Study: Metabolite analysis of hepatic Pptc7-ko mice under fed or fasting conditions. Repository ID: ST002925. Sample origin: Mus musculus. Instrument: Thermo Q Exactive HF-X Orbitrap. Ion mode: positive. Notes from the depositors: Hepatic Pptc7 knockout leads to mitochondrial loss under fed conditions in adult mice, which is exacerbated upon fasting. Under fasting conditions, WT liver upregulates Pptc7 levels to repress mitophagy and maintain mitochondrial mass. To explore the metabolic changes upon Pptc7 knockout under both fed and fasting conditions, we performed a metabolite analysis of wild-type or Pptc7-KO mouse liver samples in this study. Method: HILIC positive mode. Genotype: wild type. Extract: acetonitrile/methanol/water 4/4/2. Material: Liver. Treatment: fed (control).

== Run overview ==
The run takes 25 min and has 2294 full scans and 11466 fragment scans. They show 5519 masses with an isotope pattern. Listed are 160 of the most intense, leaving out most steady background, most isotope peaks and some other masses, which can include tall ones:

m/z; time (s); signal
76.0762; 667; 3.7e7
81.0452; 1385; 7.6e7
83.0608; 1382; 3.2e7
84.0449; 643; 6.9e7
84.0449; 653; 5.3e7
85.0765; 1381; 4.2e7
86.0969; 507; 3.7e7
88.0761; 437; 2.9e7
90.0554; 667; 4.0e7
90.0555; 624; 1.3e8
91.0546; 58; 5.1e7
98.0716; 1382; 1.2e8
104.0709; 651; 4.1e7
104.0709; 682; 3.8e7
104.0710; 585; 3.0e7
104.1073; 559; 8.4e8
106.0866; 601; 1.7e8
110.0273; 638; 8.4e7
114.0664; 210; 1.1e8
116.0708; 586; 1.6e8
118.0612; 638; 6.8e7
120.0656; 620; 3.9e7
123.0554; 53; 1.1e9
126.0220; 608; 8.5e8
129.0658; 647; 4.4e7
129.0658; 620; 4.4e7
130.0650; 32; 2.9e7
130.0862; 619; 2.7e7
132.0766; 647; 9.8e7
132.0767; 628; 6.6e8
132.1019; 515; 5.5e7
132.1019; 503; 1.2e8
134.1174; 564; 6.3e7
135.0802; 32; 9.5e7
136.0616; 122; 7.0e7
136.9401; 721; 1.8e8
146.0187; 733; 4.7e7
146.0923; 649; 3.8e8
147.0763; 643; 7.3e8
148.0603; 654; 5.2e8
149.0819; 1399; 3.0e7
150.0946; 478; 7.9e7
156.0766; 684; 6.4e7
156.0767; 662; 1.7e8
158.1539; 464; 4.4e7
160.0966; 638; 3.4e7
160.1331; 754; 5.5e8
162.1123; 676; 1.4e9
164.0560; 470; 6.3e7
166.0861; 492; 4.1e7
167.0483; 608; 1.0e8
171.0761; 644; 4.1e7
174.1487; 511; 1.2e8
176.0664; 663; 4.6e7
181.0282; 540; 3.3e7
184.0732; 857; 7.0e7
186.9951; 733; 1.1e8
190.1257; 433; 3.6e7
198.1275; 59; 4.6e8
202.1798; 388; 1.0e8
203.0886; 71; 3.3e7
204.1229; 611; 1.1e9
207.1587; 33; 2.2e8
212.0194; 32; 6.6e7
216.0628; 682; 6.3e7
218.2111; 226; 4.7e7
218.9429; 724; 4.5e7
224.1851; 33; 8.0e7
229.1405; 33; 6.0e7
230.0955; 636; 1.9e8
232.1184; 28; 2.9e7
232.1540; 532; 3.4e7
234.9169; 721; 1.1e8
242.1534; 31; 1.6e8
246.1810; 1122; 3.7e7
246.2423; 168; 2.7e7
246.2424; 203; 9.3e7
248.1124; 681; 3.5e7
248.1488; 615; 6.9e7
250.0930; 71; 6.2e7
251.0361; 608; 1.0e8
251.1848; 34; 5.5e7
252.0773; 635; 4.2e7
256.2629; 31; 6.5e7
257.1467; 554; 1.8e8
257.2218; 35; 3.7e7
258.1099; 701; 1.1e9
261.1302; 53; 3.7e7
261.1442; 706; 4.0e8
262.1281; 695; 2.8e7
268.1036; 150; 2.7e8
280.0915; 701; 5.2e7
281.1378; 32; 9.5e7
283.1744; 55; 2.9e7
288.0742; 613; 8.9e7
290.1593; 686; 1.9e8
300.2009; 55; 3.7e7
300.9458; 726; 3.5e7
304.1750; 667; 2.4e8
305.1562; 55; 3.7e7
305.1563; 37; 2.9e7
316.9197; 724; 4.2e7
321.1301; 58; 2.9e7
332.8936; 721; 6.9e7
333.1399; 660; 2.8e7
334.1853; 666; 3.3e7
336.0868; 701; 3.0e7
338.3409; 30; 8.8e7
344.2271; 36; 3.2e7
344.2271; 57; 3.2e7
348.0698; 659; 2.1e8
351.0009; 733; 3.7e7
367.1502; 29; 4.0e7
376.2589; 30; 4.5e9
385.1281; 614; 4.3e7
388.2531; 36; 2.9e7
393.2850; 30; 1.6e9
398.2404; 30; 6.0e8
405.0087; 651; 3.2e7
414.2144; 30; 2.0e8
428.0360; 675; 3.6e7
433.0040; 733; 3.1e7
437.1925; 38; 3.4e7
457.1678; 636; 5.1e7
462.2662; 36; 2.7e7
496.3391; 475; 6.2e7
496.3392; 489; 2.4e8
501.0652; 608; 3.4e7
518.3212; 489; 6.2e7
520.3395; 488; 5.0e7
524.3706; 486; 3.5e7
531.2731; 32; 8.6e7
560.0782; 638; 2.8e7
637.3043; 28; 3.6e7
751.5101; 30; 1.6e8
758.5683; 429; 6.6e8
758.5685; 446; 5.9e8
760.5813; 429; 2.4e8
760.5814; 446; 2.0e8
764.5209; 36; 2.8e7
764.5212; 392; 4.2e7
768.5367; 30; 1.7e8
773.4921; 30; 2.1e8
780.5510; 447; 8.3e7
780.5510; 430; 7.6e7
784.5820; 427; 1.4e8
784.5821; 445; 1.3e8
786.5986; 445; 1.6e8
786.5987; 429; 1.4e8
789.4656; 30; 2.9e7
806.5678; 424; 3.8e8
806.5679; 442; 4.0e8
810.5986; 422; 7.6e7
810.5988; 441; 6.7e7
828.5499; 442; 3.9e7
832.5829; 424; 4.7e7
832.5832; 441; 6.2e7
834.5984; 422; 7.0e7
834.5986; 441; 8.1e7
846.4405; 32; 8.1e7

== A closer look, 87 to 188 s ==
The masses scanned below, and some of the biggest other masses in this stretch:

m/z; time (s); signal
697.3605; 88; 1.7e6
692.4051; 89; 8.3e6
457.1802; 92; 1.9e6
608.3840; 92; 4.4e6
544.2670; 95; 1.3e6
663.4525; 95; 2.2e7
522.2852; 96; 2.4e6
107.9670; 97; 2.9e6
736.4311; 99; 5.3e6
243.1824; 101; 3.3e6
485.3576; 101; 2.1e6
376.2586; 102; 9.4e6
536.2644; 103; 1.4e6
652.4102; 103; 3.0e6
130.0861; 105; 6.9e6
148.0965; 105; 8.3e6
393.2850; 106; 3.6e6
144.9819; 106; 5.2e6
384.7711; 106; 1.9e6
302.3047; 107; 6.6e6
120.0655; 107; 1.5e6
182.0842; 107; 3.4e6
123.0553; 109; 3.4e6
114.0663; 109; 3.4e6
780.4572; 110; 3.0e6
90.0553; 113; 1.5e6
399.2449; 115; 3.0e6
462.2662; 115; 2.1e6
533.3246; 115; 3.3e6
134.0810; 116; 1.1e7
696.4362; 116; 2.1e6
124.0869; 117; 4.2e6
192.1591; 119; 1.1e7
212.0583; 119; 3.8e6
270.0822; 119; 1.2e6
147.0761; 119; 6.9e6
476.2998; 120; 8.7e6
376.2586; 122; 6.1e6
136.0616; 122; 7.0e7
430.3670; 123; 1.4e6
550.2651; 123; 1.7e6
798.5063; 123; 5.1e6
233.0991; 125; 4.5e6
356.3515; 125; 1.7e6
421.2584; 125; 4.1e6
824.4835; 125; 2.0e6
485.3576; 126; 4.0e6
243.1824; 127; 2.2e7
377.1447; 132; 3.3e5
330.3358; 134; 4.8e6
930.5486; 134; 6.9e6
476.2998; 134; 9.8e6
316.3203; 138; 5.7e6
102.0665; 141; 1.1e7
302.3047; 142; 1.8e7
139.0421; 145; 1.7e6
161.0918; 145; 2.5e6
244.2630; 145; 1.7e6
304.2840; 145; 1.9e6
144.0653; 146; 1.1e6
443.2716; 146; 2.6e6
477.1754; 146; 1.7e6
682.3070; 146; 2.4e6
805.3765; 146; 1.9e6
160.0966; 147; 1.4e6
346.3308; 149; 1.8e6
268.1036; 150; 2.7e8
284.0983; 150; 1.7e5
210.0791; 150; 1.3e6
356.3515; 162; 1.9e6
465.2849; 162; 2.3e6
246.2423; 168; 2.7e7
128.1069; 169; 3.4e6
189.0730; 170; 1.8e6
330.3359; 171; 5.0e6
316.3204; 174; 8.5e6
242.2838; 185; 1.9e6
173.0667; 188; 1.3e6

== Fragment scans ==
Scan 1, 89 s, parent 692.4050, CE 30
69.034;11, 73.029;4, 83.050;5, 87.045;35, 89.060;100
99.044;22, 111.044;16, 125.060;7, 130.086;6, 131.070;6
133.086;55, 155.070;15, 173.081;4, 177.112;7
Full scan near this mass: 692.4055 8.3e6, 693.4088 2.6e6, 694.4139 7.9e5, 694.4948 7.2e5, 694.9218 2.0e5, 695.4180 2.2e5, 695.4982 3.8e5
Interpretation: Ion formula C30H62NO16+; adduct and structure open. (p = 0.98).
Peaks:
- 69.034: C4H5O+
- 73.029: C3H5O2+
- 83.050: C5H7O+
- 87.045: C4H7O2+
- 89.060: C4H9O2+
- 99.044: C5H7O2+
- 111.044: C6H7O2+
- 125.060: C7H9O2+
- 131.070: C6H11O3+
- 133.086: C6H13O3+
- 155.070: C8H11O3+
- 173.081: C8H13O4+
- 177.112: C8H17O4+

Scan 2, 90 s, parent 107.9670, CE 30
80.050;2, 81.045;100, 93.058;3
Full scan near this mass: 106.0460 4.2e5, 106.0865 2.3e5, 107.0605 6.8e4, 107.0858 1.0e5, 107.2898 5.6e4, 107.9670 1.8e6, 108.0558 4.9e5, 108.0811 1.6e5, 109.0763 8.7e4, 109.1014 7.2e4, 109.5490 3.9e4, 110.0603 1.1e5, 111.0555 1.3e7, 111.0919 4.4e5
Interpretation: Ion formula probably C2H3ClNS+. May be an in-source fragment.

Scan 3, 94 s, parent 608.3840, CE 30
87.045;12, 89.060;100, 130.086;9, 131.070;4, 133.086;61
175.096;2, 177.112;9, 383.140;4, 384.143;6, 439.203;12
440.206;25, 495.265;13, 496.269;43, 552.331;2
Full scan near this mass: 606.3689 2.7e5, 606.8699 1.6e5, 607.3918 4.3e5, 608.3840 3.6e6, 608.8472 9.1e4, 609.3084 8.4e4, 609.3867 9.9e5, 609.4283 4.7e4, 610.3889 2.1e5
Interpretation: HO-PEG13-OH, OCCOCCOCCOCCOCCOCCOCCOCCOCCOCCOCCOCCOCCO; C26H54O14, [M+NH4]+. No standard was run. (p = 0.92).
Peaks:
- 87.045: C4H7O2+
- 89.060: C4H9O2+ (*CCOCCO)
- 133.086: C6H13O3+ (*CCOCCOCCO)
- 177.112: C8H17O4+ (*CCOCCOCCOCCO)
Ranked candidates for C26H54O14 [M+NH4]+:
- HO-PEG13-OH, OCCOCCOCCOCCOCCOCCOCCOCCOCCOCCOCCOCCOCCO (92%)
- other (8%)

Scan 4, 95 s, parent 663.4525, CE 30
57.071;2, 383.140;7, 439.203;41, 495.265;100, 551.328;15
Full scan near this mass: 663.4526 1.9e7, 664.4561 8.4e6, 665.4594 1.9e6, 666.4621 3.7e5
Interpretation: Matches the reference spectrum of Tris(2,4-di-tert-butylphenyl)phosphate. Formula C42H63O4P, ion [M+H]+, structure CC(C)(C)c1ccc(OP(=O)(Oc2ccc(C(C)(C)C)cc2C(C)(C)C)Oc2ccc(C(C)(C)C)cc2C(C)(C)C)c(C(C)(C)C)c1. A positional isomer or stereoisomer could give the same spectrum.
Peaks:
- 383.140: C22H24O4P+
- 439.203: C26H32O4P+
- 495.265: C30H40O4P+
- 551.328: C34H48O4P+

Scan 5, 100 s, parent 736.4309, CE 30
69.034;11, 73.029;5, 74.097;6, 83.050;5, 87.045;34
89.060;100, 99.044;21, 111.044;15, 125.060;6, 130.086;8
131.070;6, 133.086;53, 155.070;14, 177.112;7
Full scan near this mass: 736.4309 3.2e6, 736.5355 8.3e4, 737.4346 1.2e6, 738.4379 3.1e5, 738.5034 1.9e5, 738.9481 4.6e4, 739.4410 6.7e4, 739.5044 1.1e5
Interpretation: Likely formula C32H62O17 ([M+NH4]+, ion C32H66NO17+). (p = 0.88).
Peaks:
- 69.034: C4H5O+
- 73.029: C3H5O2+
- 83.050: C5H7O+
- 87.045: C4H7O2+
- 89.060: C4H9O2+
- 99.044: C5H7O2+
- 111.044: C6H7O2+
- 125.060: C7H9O2+
- 131.070: C6H11O3+
- 133.086: C6H13O3+
- 155.070: C8H11O3+
- 177.112: C8H17O4+
Ranked candidates for C32H62O17 [M+NH4]+:
- OCCOCCOCCOCCOCCOCCOCCOC1COC2C(OCCOCCOCCOCCOCCOCCO)COC12 (in silico) (12%)
- other (88%)

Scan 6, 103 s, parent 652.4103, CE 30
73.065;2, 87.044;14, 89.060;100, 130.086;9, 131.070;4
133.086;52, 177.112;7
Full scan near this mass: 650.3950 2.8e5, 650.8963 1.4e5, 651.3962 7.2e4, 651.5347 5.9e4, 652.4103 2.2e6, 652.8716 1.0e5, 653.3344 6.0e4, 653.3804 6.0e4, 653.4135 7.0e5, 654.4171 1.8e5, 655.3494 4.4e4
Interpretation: Ion formula probably C28H62NO15+. (p = 0.90).
Peaks:
- 87.044: C4H7O2+
- 89.060: C4H9O2+
- 133.086: C6H13O3+
- 177.112: C8H17O4+

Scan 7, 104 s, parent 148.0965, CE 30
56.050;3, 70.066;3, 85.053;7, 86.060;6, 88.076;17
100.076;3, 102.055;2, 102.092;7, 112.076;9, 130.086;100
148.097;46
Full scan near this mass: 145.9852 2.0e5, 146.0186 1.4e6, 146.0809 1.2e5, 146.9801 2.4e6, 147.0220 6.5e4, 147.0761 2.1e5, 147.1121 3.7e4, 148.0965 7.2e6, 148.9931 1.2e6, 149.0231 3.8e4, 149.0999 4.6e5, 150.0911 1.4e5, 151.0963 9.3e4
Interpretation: Level 3: related to the [M+H]+ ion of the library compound, OCCCNCC(O)CO, with -H2 (-2.0157 Da). Formula C6H13NO3, [M+H]+. Probably two fewer hydrogens (one more ring or double bond); the site is not known.
Peaks:
- 56.050: C3H6N+
- 70.066: C4H8N+
- 86.060: C4H8NO+
- 88.076: C4H10NO+
- 100.076: C5H10NO+
- 102.055: C4H8NO2+
- 102.092: C5H12NO+
- 112.076: C6H10NO+
- 130.086: C6H12NO2+
- 148.097: precursor

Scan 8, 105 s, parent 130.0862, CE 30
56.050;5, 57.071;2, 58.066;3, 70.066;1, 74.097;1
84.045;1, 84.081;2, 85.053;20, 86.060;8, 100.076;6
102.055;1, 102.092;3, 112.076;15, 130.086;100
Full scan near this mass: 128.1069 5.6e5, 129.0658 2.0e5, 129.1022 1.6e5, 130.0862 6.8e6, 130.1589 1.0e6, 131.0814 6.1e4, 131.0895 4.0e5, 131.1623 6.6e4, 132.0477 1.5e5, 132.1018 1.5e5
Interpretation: Ion formula C6H12NO2+; adduct and structure open. (p = 1.00).
Peaks:
- 56.050: C3H6N+
- 57.071: C4H9+
- 58.066: C3H8N+
- 70.066: C4H8N+
- 74.097: C4H12N+
- 84.045: C4H6NO+
- 84.081: C5H10N+
- 86.060: C4H8NO+
- 100.076: C5H10NO+
- 102.055: C4H8NO2+
- 102.092: C5H12NO+
- 112.076: C6H10NO+
- 130.086: precursor

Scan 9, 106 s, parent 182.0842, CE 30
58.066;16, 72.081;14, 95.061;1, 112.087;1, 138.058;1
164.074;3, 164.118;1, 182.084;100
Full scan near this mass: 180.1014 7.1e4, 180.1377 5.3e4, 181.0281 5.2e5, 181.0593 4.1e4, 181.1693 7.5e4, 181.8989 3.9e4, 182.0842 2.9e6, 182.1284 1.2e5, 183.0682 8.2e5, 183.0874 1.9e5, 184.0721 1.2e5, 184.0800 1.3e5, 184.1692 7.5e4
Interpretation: Likely formula C6H15NO3S ([M+H]+, ion C6H16NO3S+). (p = 0.97).
Peaks:
- 58.066: C3H8N+
- 72.081: C4H10N+
- 138.058: C4H12NO2S+
- 164.074: C6H14NO2S+
- 182.084: precursor
Ranked candidates for C6H15NO3S [M+H]+:
- CN(C)CCS(=O)(=O)CCO (in silico) (14%)
- other (86%)

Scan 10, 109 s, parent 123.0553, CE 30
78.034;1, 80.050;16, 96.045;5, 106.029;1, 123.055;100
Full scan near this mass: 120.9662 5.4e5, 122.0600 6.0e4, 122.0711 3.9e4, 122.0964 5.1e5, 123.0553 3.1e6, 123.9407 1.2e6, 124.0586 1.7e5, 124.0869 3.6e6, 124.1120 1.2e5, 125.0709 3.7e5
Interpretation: Likely Nicotinamide, NC(=O)c1cccnc1 or a close isomer (C6H6N2O, [M+H]+). (p = 0.73).
Peaks:
- 78.034: C5H4N+
- 80.050: C5H6N+
- 96.045: C5H6NO+
- 106.029: C6H4NO+
- 123.055: precursor
Ranked candidates for C6H6N2O [M+H]+:
- Nicotinamide, NC(=O)c1cccnc1 (45%)
- other (55%)

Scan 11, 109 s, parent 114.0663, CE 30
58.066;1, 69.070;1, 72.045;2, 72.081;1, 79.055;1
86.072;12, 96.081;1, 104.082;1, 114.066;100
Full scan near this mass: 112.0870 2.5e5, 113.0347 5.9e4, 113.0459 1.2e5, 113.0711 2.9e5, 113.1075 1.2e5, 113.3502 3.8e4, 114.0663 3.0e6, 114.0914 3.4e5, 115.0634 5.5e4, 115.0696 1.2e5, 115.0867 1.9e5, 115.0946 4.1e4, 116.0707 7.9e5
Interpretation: Tentatively Creatinine, CN1CC(=O)NC1=N or a related isomer (C4H7N3O, [M+H]+). (p = 0.54).
Peaks:
- 58.066: C3H8N+
- 72.045: C3H6NO+
- 86.072: C3H8N3+
- 114.066: precursor
Ranked candidates:
- Creatinine, CN1CC(=O)NC1=N as [M+H]+ (27%)
- Creatine, CN(CC(=O)O)C(=N)N as [M+H-H2O]+ (7%)
- other (66%)

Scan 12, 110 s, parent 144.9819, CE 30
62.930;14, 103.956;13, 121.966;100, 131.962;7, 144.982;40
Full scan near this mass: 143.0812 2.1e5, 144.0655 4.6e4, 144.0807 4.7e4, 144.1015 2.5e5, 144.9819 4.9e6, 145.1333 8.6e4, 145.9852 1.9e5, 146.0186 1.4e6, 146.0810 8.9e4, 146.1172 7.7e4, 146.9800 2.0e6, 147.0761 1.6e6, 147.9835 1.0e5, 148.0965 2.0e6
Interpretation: Likely inorganic or metal-containing ion. (p = 0.80)

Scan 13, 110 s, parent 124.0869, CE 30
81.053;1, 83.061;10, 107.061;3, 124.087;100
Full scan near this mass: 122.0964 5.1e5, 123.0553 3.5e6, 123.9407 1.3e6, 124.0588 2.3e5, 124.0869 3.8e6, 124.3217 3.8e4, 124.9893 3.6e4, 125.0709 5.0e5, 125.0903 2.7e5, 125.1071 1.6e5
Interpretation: Ion formula C6H10N3+; adduct and structure open. (p = 1.00).
Peaks:
- 83.061: C4H7N2+
- 107.061: C6H7N2+
- 124.087: precursor

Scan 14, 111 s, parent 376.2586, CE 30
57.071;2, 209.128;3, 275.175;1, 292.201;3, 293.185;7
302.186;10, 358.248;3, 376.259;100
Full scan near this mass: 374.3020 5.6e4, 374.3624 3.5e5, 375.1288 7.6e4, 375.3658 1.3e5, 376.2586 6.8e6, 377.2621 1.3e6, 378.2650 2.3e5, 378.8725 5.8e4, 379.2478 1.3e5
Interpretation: Likely CC(C)(C)C(=O)Nc1cc(NC(=O)C(C)(C)C)cc(NC(=O)C(C)(C)C)c1 (C21H33N3O3, [M+H]+). (p = 0.76).
Peaks:
- 57.071: C4H9+ (*C(C)(C)C)
- 209.128: C11H17N2O2+
- 275.175: C16H23N2O2+ (*c1cc(NC(=O)C(C)(C)C)cc(NC(=O)C(C)(C)C)c1)
- 292.201: C16H26N3O2+ (*Nc1cc(NC(=O)C(C)(C)C)cc(NC(=O)C(C)(C)C)c1)
- 293.185: C16H25N2O3+
- 302.186: C17H24N3O2+
- 358.248: C21H32N3O2+
- 376.259: precursor
Ranked candidates for C21H33N3O3 [M+H]+:
- CC(C)(C)C(=O)Nc1cc(NC(=O)C(C)(C)C)cc(NC(=O)C(C)(C)C)c1 (76%)
- other (24%)

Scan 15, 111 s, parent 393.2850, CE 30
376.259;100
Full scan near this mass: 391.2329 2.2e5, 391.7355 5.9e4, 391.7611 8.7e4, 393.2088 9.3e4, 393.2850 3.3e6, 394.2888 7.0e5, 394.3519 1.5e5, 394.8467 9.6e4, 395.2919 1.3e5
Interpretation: Ion formula probably C21H37N4O3+. A better scan would help confirm this. (p = 0.76).
Peaks:
- 376.259: C21H34N3O3+
Ranked candidates for C21H33N3O3 [M+NH4]+:
- CC(C)(C)C(=O)Nc1cc(NC(=O)C(C)(C)C)cc(NC(=O)C(C)(C)C)c1 (28%)
- CC(C)(C)C(=O)Nc1ccc(NC(=O)C(C)(C)C)c(NC(=O)C(C)(C)C)c1 (4%)
- CC(C)CC(=O)Nc1cc(NC(=O)C(C)(C)C)cc(NC(=O)C(C)(C)C)c1 (3%)
- other (65%)

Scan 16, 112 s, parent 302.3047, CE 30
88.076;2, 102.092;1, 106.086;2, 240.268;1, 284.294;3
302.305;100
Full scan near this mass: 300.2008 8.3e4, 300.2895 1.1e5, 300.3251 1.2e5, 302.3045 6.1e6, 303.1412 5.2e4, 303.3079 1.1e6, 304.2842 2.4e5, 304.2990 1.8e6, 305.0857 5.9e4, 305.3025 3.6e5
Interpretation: Ion formula C18H40NO2+; adduct and structure open. (p = 1.00).
Peaks:
- 88.076: C4H10NO+
- 102.092: C5H12NO+
- 106.086: C4H12NO2+
- 240.268: C16H34N+
- 284.294: C18H38NO+
- 302.305: precursor

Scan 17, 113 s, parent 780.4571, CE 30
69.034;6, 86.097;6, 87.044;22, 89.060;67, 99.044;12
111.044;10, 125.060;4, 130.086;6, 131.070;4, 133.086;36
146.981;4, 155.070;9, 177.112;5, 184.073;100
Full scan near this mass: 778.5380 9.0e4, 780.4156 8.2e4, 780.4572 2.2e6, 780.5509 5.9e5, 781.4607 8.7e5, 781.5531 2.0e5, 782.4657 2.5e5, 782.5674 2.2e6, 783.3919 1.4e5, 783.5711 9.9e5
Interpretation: Fragments with one fitting formula: 155.070 C8H11O3+, 133.086 C6H13O3+, 130.086 C6H12NO2+, 111.044 C6H7O2+, 99.044 C5H7O2+, 89.060 C4H9O2+, 87.044 C4H7O2+, 86.097 C5H12N+, 69.034 C4H5O+. Commonly read as 133.086 (polyethylene glycol unit), 89.060 (polyethylene glycol unit), though other structures fit.

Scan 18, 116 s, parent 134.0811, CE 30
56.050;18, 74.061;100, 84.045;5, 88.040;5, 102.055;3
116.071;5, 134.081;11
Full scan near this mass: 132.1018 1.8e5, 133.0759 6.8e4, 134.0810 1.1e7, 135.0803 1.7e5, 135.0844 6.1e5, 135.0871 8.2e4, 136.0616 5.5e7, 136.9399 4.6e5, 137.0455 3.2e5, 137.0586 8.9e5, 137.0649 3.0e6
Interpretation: Ion formula C5H12NO3+; adduct and structure open. (p = 1.00).
Peaks:
- 56.050: C3H6N+
- 74.061: C3H8NO+
- 84.045: C4H6NO+
- 88.040: C3H6NO2+
- 116.071: C5H10NO2+
- 134.081: precursor

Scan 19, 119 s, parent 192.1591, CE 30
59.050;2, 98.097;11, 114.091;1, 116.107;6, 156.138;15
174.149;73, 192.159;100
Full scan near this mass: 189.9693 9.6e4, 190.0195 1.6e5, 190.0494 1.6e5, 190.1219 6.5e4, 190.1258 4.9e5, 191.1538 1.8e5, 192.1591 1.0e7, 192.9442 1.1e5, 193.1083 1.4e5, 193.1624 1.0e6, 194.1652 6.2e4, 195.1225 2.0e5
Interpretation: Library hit: Triisopropanolamine; C9H21NO3; [M+H]+; CC(O)CN(CC(C)O)CC(C)O.
Peaks:
- 59.050: C3H7O+
- 98.097: C6H12N+
- 114.091: C6H12NO+
- 116.107: C6H14NO+
- 156.138: C9H18NO+
- 174.149: C9H20NO2+
- 192.159: precursor

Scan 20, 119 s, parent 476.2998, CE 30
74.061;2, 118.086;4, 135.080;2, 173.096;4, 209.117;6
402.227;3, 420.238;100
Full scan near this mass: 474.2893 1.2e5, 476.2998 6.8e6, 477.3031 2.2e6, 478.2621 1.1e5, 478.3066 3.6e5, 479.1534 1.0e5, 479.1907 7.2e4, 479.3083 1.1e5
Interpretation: Ion formula C27H42NO6+; adduct and structure open. (p = 1.00).
Peaks:
- 118.086: C5H12NO2+
- 209.117: C12H17O3+
- 420.238: C23H34NO6+

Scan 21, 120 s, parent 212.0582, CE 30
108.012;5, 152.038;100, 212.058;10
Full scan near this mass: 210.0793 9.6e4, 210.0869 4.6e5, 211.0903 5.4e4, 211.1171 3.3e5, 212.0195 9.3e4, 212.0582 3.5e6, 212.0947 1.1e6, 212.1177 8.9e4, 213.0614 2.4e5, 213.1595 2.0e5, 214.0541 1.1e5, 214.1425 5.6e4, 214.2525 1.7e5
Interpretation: Likely formula C6H13NO5S ([M+H]+, ion C6H14NO5S+). (p = 1.00).
Peaks:
- 108.012: C2H6NO2S+
- 152.038: C4H10NO3S+
- 212.058: precursor
Ranked candidates for C6H13NO5S [M+H]+:
- 3-(2-sulfoethylamino)butanoic acid, CC(CC(=O)O)NCCS(=O)(=O)O (24%)
- other (76%)

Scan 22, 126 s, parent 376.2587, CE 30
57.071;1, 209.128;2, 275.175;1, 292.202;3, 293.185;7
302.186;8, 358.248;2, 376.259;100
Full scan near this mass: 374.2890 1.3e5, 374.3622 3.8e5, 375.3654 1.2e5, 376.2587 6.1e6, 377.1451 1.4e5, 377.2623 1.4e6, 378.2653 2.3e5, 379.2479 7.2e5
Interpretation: Ion formula C21H34N3O3+; adduct and structure open. (p = 0.93).
Peaks:
- 57.071: C4H9+
- 209.128: C11H17N2O2+
- 275.175: C16H23N2O2+
- 292.202: C16H26N3O2+
- 293.185: C16H25N2O3+
- 302.186: C17H24N3O2+
- 358.248: C21H32N3O2+
- 376.259: precursor

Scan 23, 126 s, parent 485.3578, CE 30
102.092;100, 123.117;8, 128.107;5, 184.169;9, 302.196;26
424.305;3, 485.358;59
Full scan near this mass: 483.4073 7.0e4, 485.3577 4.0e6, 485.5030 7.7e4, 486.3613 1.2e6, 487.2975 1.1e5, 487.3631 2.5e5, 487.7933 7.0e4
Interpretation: Ion formula C26H49N2O6+; adduct and structure open. (p = 0.99). Class: Piperidines.
Peaks:
- 102.092: C5H12NO+
- 123.117: C9H15+
- 128.107: C7H14NO+
- 184.169: C11H22NO+
- 302.196: C15H28NO5+
- 485.358: precursor

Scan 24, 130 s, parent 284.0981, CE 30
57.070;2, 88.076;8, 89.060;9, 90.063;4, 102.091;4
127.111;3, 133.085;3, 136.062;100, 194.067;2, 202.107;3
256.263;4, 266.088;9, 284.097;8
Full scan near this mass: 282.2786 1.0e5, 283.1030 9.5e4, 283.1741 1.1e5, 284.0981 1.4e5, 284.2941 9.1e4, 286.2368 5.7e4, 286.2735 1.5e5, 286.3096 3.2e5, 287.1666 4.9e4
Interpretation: Likely formula C10H13N5O5 ([M+H]+, ion C10H14N5O5+). (p = 0.97).
Peaks:
- 88.076: C4H10NO+
- 89.060: C4H9O2+
- 266.088: C10H12N5O4+
- 284.097: precursor

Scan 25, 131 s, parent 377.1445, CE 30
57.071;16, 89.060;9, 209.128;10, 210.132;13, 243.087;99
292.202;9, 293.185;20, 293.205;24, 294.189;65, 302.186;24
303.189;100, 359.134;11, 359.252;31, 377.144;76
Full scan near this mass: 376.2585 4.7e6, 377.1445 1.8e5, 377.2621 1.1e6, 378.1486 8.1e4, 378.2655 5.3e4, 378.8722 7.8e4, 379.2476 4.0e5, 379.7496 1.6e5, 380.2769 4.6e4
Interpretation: Fragments with one fitting formula: 89.060 C4H9O2+. The spectrum may be mixed.

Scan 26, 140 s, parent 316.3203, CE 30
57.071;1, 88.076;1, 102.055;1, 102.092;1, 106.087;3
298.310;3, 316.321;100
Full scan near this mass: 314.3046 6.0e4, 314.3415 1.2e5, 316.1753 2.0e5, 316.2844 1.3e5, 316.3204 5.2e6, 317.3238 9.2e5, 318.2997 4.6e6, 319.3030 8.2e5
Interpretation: Ion formula C19H42NO2+; adduct and structure open. (p = 1.00).
Peaks:
- 57.071: C4H9+
- 298.310: C19H40NO+
- 316.321: precursor

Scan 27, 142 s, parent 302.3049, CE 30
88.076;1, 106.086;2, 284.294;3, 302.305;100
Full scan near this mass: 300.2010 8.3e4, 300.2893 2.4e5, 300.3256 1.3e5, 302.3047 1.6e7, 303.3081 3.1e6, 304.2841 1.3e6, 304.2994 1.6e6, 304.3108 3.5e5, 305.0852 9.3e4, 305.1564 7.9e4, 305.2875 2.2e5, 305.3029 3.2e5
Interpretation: Ion formula C18H40NO2+; adduct and structure open. (p = 1.00).
Peaks:
- 284.294: C18H38NO+
- 302.305: precursor

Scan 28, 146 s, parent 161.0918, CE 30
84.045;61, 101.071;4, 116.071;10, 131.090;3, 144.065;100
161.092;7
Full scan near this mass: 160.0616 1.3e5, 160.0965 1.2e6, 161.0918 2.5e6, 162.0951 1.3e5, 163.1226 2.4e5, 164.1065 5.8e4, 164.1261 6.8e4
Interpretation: Ion formula C6H13N2O3+; adduct and structure open. (p = 1.00).
Peaks:
- 84.045: C4H6NO+
- 116.071: C5H10NO2+
- 144.065: C6H10NO3+
- 161.092: precursor

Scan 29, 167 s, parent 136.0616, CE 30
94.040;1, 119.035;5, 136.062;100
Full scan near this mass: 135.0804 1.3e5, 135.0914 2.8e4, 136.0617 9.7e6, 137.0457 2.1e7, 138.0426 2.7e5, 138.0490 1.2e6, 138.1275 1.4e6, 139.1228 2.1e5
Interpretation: Ion formula C5H6N5+; adduct and structure open. (p = 1.00).
Peaks:
- 94.040: C4H4N3+
- 119.035: C5H3N4+
- 136.062: precursor

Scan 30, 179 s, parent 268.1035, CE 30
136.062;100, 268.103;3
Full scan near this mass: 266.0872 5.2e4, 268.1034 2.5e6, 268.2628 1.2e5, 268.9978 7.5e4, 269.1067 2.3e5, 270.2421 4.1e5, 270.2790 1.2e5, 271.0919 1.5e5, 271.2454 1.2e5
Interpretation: Ion formula C10H14N5O4+; adduct and structure open. A better scan would help confirm this. (p = 0.98).
Peaks:
- 136.062: C5H6N5+
- 268.103: precursor
Ranked candidates for C10H13N5O4 [M+H]+:
- Adenosine, Nc1ncnc2c1ncn2C1OC(CO)C(O)C1O (25%)
- 2-(hydroxymethyl)-5-(2-imino-1H-purin-9-yl)oxolane-3,4-diol, N=c1nc2c(c[nH]1)ncn2C1OC(CO)C(O)C1O (6%)
- Nc1nncc2c1ncn2C1OC(CO)C(O)C1O (3%)
- other (66%)

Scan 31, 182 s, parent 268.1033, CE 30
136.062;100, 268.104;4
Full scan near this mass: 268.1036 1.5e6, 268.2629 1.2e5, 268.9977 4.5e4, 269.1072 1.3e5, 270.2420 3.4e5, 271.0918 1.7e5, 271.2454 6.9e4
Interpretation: Ion formula C10H14N5O4+; adduct and structure open. A better scan would help confirm this. (p = 0.98).
Peaks:
- 136.062: C5H6N5+
- 268.104: precursor
Ranked candidates for C10H13N5O4 [M+H]+:
- Adenosine, Nc1ncnc2c1ncn2C1OC(CO)C(O)C1O (25%)
- 2-(hydroxymethyl)-5-(2-imino-1H-purin-9-yl)oxolane-3,4-diol, N=c1nc2c(c[nH]1)ncn2C1OC(CO)C(O)C1O (8%)
- 2-(6-aminopurin-9-yl)-5-methoxyoxolane-3,4-diol, COC1OC(n2cnc3c(N)ncnc32)C(O)C1O (4%)
- other (63%)

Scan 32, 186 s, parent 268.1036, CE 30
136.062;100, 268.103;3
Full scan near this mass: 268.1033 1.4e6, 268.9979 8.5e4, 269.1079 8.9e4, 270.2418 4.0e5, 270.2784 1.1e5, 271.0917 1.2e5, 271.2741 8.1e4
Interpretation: Tentatively Adenosine, Nc1ncnc2c1ncn2C1OC(CO)C(O)C1O (C10H13N5O4, [M+H]+). A better scan would help confirm this. (p = 0.63).
Peaks:
- 136.062: C5H6N5+
- 268.103: precursor
Ranked candidates for C10H13N5O4 [M+H]+:
- Adenosine, Nc1ncnc2c1ncn2C1OC(CO)C(O)C1O (63%)
- other (37%)

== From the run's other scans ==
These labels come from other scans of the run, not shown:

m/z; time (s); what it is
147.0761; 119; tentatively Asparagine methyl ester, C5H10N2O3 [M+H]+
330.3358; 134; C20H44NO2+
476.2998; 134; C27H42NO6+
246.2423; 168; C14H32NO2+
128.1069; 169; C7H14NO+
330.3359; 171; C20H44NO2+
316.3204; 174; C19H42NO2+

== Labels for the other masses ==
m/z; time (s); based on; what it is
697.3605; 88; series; likely a PEG-type polymer or detergent, one of a series 44.026 Da apart in neutral mass
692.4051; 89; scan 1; C30H62NO16+, in a PEG-type series, so probably a contaminant
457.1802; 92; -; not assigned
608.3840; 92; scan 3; HO-PEG13-OH, C26H54O14 [M+NH4]+, usually a lab contaminant
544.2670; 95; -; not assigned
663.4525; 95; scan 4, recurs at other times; putatively Tris(2,4-di-tert-butylphenyl)phosphate, C42H63O4P [M+H]+, usually a lab contaminant (perhaps background, or a peak's tail)
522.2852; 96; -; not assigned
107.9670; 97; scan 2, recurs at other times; tentatively C2H3ClNS+ (perhaps background, or a peak's tail)
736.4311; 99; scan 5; probably C32H62O17 [M+NH4]+, in a PEG-type series, so probably a contaminant
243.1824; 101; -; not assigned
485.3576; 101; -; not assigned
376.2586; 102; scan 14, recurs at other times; likely CC(C)(C)C(=O)Nc1cc(NC(=O)C(C)(C)C)cc(NC(=O)C(C)(C)C)c1, C21H33N3O3 [M+H]+, usually a lab contaminant (perhaps background, or a peak's tail)
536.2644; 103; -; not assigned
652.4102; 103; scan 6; tentatively C28H62NO15+, in a PEG-type series, so probably a contaminant
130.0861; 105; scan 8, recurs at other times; C6H12NO2+ (perhaps background, or a peak's tail)
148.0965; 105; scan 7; probably C6H13NO3 [M+H]+
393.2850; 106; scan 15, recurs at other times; tentatively C21H37N4O3+ (perhaps background, or a peak's tail)
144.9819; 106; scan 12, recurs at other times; probably an inorganic or metal-containing ion (perhaps background, or a peak's tail)
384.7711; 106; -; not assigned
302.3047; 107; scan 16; C18H40NO2+
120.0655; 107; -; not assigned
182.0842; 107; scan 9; probably C6H15NO3S [M+H]+
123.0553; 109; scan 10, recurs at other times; likely Nicotinamide or an isomer, C6H6N2O [M+H]+ (perhaps background, or a peak's tail)
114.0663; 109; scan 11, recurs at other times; tentatively Creatinine or an isomer, C4H7N3O [M+H]+ (perhaps background, or a peak's tail)
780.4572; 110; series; likely a PEG-type polymer or detergent, one of a series 44.026 Da apart in neutral mass
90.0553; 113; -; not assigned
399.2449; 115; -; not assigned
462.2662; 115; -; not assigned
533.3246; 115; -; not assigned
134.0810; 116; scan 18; C5H12NO3+
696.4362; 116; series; likely a PEG-type polymer or detergent, one of a series 44.026 Da apart in neutral mass
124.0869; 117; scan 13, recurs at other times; C6H10N3+ (perhaps background, or a peak's tail)
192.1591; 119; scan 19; putatively Triisopropanolamine, C9H21NO3 [M+H]+, usually a lab contaminant
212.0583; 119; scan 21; probably C6H13NO5S [M+H]+
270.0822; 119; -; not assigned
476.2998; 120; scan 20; C27H42NO6+
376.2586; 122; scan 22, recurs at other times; C21H34N3O3+ (perhaps background, or a peak's tail)
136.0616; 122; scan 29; C5H6N5+
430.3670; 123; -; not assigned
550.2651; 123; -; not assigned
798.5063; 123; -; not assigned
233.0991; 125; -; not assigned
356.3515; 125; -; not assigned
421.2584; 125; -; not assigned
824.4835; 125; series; likely a PEG-type polymer or detergent, one of a series 44.026 Da apart in neutral mass
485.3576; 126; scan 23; C26H49N2O6+
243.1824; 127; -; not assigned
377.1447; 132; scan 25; not assigned
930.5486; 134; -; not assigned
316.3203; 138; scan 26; C19H42NO2+
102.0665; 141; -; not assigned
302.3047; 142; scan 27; C18H40NO2+
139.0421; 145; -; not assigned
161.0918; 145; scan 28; C6H13N2O3+
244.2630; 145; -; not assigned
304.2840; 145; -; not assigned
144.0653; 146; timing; probably an in-source fragment of the molecule that gives 161.0918 (C6H13N2O3+)
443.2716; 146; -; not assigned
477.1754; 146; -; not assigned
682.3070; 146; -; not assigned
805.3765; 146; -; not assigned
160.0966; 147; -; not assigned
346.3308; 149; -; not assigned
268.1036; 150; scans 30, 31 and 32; tentatively Adenosine, C10H13N5O4 [M+H]+
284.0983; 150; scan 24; probably C10H13N5O5 [M+H]+
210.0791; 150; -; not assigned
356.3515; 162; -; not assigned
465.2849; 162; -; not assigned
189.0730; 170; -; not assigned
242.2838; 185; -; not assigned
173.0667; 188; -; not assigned